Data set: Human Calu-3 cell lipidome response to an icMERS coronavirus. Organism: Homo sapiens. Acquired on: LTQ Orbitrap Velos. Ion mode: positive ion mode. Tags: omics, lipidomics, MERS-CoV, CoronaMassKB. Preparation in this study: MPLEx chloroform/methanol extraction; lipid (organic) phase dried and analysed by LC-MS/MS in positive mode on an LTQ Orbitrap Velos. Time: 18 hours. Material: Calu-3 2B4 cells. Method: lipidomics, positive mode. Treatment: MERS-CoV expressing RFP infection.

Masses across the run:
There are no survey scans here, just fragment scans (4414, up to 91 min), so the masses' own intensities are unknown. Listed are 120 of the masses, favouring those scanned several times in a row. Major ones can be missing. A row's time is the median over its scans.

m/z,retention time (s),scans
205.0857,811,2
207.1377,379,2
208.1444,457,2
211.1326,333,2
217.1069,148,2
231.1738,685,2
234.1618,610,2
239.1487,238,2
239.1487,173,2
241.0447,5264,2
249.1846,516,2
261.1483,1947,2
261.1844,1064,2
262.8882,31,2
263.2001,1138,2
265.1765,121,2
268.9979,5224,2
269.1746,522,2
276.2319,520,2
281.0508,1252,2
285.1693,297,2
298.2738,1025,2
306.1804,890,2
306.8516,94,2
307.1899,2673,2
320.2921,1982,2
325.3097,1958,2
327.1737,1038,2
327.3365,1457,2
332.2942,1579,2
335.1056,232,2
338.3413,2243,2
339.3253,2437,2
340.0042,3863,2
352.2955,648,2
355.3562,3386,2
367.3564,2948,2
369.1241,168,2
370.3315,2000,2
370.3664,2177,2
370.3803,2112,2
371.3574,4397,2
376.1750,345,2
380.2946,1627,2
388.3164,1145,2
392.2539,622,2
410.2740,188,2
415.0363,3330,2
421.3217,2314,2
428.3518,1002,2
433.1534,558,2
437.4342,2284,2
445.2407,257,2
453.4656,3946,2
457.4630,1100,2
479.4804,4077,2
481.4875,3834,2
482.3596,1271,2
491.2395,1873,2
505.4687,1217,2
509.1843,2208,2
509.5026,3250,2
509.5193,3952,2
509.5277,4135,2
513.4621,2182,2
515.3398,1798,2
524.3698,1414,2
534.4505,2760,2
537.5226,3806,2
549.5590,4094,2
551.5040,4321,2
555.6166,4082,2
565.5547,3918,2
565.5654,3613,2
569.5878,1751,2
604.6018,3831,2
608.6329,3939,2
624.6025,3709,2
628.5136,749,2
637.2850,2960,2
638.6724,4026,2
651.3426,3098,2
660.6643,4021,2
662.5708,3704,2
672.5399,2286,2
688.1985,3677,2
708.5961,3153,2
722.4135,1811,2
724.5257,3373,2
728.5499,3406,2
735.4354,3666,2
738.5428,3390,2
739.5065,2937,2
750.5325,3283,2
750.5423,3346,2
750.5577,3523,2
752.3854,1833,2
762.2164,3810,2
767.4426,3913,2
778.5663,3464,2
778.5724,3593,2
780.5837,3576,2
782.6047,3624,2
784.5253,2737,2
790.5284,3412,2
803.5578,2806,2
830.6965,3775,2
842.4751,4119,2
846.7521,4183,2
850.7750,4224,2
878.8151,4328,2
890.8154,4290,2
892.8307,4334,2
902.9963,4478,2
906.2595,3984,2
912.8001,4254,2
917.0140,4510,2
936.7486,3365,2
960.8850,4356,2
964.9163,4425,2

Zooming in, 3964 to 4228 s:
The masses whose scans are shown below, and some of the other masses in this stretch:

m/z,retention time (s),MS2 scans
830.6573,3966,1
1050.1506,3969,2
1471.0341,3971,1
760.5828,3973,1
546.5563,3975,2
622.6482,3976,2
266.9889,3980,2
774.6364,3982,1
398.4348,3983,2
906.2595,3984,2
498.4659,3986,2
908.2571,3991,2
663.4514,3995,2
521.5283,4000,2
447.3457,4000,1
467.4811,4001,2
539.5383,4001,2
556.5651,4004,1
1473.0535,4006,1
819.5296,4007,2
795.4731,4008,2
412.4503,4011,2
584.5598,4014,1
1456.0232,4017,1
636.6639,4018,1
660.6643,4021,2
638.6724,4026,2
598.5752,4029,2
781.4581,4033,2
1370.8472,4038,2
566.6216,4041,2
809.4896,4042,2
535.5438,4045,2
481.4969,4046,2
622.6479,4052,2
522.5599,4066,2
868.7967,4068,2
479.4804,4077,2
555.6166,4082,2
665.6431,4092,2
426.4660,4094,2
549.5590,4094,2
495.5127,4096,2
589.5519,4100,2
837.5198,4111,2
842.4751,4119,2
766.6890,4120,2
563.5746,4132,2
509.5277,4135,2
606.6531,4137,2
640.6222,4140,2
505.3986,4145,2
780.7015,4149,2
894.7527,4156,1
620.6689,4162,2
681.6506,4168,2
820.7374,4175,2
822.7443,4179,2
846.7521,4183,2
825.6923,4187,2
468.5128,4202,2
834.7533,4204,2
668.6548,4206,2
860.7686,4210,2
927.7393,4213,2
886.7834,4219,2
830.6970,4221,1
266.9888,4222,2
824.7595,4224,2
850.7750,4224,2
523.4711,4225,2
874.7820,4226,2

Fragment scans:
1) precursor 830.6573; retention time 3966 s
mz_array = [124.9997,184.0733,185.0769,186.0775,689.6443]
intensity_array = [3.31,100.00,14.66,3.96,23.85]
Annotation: Ion formula C47H93NO8P+; adduct and structure open. Likely class: Glycerophospholipids.
Peaks: 184.0733 C5H15NO4P+; 689.6443 C45H85O4+ (C2H8NO4P lost)

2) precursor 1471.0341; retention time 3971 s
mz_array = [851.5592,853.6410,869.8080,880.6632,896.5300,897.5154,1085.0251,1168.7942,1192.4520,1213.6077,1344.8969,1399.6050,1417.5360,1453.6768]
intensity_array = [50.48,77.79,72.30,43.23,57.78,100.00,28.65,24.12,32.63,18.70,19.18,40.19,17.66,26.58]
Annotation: Best ion formula, uncertain: C81H150NO17P2+. Some main peaks are unassigned, so the spectrum may be mixed.

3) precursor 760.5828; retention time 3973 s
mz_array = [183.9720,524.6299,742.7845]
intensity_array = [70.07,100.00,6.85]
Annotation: Best ion formula, uncertain: C42H83NO8P+. A better scan would help confirm this.

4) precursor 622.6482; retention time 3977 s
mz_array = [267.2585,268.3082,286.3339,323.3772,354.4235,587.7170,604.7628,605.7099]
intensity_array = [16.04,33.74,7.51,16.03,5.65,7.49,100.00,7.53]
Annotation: Ion formula C41H84NO2+; adduct and structure open. A better scan would help confirm this. Some main peaks are unassigned, so the spectrum may be mixed.

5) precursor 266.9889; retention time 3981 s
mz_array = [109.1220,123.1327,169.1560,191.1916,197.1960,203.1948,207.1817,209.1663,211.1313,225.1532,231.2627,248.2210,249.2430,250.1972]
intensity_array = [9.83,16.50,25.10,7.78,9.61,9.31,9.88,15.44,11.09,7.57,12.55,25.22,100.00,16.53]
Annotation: Likely inorganic or metal-containing ion. A better scan would help confirm this.

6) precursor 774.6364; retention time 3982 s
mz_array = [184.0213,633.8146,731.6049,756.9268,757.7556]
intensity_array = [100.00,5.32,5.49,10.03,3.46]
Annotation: Best ion formula, uncertain: C44H89NO7P+. A better scan would help confirm this. Some main peaks are unassigned, so the spectrum may be mixed.

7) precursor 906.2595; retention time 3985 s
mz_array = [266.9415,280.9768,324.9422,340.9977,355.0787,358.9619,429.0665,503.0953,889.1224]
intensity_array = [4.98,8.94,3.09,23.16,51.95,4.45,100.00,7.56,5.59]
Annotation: Likely siloxane background ion. A better scan would help confirm this.

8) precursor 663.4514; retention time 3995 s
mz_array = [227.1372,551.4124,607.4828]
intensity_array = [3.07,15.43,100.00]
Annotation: Ion formula C42H64O4P+; adduct and structure open. A better scan would help confirm this. Some main peaks are unassigned, so the spectrum may be mixed.

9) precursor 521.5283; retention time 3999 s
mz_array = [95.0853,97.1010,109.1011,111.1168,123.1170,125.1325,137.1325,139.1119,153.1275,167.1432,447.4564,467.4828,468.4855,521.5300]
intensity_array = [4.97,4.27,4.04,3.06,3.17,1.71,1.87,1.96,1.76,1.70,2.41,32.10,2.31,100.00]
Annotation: Formula candidates: C35H69O2+ 0.88. If C35H69O2+: fragment formulas: 467.4828 C31H63O2+, 447.4564 C31H59O+, 167.1432 C11H19O+, 153.1275 C10H17O+, 139.1119 C9H15O+, 137.1325 C10H17+, 125.1325 C9H17+, 123.1170 C9H15+, 111.1168 C8H15+, 109.1011 C8H13+, 97.1010 C7H13+, 95.0853 C7H11+.

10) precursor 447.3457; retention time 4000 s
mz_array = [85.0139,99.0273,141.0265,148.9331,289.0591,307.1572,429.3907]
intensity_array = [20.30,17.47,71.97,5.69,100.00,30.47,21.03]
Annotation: Best ion formula, uncertain: C28H47O4+. A better scan would help confirm this. Some main peaks are unassigned, so the spectrum may be mixed.

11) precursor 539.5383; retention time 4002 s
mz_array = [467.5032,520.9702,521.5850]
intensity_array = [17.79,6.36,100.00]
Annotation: Ion formula C35H71O3+; adduct and structure open. A better scan would help confirm this. Some main peaks are unassigned, so the spectrum may be mixed.

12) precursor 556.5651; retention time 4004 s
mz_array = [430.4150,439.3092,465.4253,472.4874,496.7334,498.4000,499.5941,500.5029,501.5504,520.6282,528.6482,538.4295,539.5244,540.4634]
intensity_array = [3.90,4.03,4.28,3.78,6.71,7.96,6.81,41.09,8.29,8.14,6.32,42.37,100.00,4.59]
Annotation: Best ion formula, uncertain: C35H74NO3+.

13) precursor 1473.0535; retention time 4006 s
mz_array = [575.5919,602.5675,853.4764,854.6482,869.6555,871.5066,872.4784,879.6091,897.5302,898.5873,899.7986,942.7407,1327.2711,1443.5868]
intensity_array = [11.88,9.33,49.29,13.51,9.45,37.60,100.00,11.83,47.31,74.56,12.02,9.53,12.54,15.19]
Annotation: Best ion formula, uncertain: C81H152NO17P2+. Some main peaks are unassigned, so the spectrum may be mixed.

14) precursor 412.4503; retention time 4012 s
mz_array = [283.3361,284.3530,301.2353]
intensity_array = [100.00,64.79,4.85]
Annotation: Best ion formula, uncertain: C27H58NO+.
Peaks: 283.3361 C20H43+ (C7H15NO lost)

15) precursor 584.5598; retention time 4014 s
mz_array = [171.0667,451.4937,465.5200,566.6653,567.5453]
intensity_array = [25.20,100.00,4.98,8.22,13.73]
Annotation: Best ion formula, uncertain: C36H74NO4+. A better scan would help confirm this.

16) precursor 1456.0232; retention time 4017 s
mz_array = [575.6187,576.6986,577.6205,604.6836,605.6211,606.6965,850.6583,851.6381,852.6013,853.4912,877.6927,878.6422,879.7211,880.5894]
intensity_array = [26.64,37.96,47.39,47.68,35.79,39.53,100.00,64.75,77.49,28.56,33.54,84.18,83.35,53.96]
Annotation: Best ion formula, uncertain: C81H149O17P2+. This ion alone may not settle the call. Some main peaks are unassigned, so the spectrum may be mixed.

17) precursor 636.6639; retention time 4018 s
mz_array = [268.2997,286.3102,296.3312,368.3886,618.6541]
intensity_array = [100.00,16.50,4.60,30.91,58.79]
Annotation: Tentatively N-[(2S,3R)-3-hydroxyoctadecan-2-yl]tetracosanamide, CCCCCCCCCCCCCCCCCCCCCCCC(=O)NC(C)C(O)CCCCCCCCCCCCCCC or a related isomer (C42H85NO2, [M+H]+).
Peaks: 268.2997 C18H38N+; 286.3102 C18H40NO+; 296.3312 C20H42N+; 368.3886 C24H50NO+; 618.6541 C42H84NO+ (H2O lost)

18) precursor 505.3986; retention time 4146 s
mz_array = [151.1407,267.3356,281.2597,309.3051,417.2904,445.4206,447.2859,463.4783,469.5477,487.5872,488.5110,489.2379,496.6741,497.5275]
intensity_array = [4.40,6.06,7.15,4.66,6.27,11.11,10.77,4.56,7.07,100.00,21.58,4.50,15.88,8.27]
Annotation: Best ion formula, uncertain: C30H53N2O4+. A better scan would help confirm this. Some main peaks are unassigned, so the spectrum may be mixed.

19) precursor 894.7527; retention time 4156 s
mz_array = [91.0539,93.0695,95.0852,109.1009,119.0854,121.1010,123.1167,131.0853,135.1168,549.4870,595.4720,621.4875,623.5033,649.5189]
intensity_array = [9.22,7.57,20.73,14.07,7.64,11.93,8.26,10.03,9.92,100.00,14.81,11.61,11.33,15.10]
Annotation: [M+NH4]+ of TG 54:7, C57H96O6 (rule-based lipid annotation).
Peaks: 91.0539 C7H7+; 93.0695 C7H9+; 95.0852 C7H11+; 109.1009 C8H13+; 119.0854 C9H11+; 121.1010 C9H13+; 123.1167 C9H15+; 131.0853 C10H11+; 135.1168 C10H15+; 549.4870 C35H65O4+; 595.4720 C39H63O4+; 621.4875 C41H65O4+; 623.5033 C41H67O4+; 649.5189 C43H69O4+

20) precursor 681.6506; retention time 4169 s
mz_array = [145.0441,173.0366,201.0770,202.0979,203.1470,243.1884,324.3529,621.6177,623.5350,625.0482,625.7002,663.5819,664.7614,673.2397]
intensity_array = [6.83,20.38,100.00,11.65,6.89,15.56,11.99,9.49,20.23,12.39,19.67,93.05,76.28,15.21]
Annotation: Best ion formula, uncertain: C42H85N2O4+. This ion alone may not settle the call.

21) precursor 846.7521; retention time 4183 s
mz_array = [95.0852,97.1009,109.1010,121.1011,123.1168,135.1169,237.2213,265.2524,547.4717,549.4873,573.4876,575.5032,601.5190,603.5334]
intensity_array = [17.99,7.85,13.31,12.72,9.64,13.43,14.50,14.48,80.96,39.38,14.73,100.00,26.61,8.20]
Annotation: triacylglycerol; TG 50:3; C53H96O6; [M+NH4]+. Sum composition; the individual chains are not resolved.
Peaks: 95.0852 C7H11+; 97.1009 C7H13+; 109.1010 C8H13+; 121.1011 C9H13+; 123.1168 C9H15+; 135.1169 C10H15+; 237.2213 C16H29O+; 265.2524 C18H33O+; 547.4717 C35H63O4+; 549.4873 C35H65O4+; 573.4876 C37H65O4+; 575.5032 C37H67O4+; 601.5190 C39H69O4+; 603.5334 C39H71O4+

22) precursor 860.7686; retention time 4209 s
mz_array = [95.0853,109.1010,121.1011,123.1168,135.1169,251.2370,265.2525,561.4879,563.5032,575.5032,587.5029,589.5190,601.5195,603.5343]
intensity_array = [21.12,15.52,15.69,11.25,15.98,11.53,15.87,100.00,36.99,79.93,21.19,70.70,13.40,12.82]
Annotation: [M+NH4]+ of TG 51:3, C54H98O6 (rule-based lipid annotation). Only the total of carbons and double bonds is known.
Peaks: 95.0853 C7H11+; 109.1010 C8H13+; 121.1011 C9H13+; 123.1168 C9H15+; 135.1169 C10H15+; 251.2370 C17H31O+; 265.2525 C18H33O+; 561.4879 C36H65O4+; 563.5032 C36H67O4+; 575.5032 C37H67O4+; 587.5029 C38H67O4+; 589.5190 C38H69O4+; 601.5195 C39H69O4+; 603.5343 C39H71O4+

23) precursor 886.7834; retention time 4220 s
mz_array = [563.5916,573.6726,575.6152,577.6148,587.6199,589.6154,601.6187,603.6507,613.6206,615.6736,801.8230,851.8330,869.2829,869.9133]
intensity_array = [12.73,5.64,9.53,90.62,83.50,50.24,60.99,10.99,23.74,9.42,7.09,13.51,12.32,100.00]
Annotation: Best ion formula, uncertain: C56H104NO6+.

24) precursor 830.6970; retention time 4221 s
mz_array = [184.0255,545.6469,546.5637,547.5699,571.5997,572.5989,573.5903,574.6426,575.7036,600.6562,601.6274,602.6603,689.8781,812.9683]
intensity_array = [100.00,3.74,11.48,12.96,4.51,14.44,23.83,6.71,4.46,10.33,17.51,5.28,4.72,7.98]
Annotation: Best ion formula, uncertain: C48H97NO7P+. A better scan would help confirm this.

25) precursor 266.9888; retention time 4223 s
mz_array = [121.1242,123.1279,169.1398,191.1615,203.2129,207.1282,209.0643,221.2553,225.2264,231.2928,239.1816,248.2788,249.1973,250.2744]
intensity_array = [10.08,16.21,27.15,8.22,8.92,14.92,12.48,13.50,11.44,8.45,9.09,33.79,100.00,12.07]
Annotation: Likely inorganic or metal-containing ion. A better scan would help confirm this.

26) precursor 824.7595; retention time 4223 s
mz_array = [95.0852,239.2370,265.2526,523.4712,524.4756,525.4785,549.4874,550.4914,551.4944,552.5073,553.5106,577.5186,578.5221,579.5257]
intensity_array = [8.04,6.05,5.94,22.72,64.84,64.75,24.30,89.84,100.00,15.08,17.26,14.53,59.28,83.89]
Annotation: Best ion formula, uncertain: C51H100NO6+. The selected precursor is its M+2 isotope peak.

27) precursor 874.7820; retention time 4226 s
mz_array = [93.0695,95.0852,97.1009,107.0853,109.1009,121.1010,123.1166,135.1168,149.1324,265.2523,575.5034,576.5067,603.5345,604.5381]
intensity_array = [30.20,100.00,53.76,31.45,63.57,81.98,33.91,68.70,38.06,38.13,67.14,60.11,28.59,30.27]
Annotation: [M+NH4]+ of TG 52:3, C55H100O6 (rule-based lipid annotation).
Peaks: 93.0695 C7H9+; 95.0852 C7H11+; 97.1009 C7H13+; 107.0853 C8H11+; 109.1009 C8H13+; 121.1010 C9H13+; 123.1166 C9H15+; 135.1168 C10H15+; 149.1324 C11H17+; 265.2523 C18H33O+; 575.5034 C37H67O4+; 603.5345 C39H71O4+

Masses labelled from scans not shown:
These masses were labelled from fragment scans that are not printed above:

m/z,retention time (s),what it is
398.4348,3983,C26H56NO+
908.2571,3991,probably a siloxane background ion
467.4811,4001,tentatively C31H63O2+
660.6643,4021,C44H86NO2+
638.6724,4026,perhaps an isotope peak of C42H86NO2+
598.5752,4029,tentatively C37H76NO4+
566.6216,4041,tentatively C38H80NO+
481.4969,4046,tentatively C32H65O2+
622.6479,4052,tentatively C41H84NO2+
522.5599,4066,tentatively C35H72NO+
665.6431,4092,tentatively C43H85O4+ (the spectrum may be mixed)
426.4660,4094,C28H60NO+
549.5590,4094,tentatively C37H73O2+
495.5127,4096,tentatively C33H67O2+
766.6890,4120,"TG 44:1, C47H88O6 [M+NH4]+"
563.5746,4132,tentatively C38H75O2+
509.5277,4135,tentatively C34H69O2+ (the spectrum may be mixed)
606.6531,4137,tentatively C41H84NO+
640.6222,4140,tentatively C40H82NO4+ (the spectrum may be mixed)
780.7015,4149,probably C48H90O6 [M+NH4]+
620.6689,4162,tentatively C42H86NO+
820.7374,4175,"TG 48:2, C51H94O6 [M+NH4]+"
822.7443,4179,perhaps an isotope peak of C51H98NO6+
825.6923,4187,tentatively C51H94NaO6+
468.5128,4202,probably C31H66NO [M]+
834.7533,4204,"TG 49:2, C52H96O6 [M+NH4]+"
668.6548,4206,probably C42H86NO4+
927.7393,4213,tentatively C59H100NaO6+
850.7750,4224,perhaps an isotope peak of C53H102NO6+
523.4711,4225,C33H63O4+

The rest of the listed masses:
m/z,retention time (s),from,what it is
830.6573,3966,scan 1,C47H93NO8P+
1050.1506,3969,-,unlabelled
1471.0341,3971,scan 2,tentatively C81H150NO17P2+ (the spectrum may be mixed)
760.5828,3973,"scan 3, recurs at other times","tentatively C42H83NO8P+ (perhaps background, or a peak's tail)"
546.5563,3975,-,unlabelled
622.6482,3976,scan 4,probably C41H84NO2+ (the spectrum may be mixed)
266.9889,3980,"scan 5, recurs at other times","probably an inorganic or metal-containing ion (perhaps background, or a peak's tail)"
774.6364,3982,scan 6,tentatively C44H89NO7P+ (the spectrum may be mixed)
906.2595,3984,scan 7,probably a siloxane background ion
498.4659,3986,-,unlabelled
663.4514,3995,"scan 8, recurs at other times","probably C42H64O4P+ (the spectrum may be mixed) (perhaps background, or a peak's tail)"
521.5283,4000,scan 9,unlabelled
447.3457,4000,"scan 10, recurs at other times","tentatively C28H47O4+ (the spectrum may be mixed) (perhaps background, or a peak's tail)"
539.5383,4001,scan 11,probably C35H71O3+ (the spectrum may be mixed)
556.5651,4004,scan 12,tentatively C35H74NO3+
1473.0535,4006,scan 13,tentatively C81H152NO17P2+ (the spectrum may be mixed)
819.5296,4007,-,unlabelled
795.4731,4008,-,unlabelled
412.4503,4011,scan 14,tentatively C27H58NO+
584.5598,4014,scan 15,tentatively C36H74NO4+
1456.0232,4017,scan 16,tentatively C81H149O17P2+ (the spectrum may be mixed)
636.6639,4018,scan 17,"tentatively N-[(2S,3R)-3-hydroxyoctadecan-2-yl]tetracosanamide or an isomer, C42H85NO2 [M+H]+"
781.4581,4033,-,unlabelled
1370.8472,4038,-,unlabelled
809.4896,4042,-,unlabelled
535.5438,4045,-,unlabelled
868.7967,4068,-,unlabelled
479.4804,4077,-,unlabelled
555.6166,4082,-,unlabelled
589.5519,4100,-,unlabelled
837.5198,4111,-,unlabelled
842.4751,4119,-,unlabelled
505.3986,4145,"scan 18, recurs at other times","tentatively C30H53N2O4+ (the spectrum may be mixed) (perhaps background, or a peak's tail)"
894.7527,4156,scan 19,"TG 54:7, C57H96O6 [M+NH4]+"
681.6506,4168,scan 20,tentatively C42H85N2O4+
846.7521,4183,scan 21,"TG 50:3, C53H96O6 [M+NH4]+"
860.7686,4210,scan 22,"TG 51:3, C54H98O6 [M+NH4]+"
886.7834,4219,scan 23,tentatively C56H104NO6+
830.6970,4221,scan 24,tentatively C48H97NO7P+
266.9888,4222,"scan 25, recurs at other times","probably an inorganic or metal-containing ion (perhaps background, or a peak's tail)"
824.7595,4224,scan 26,perhaps an isotope peak of C51H100NO6+
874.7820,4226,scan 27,"TG 52:3, C55H100O6 [M+NH4]+"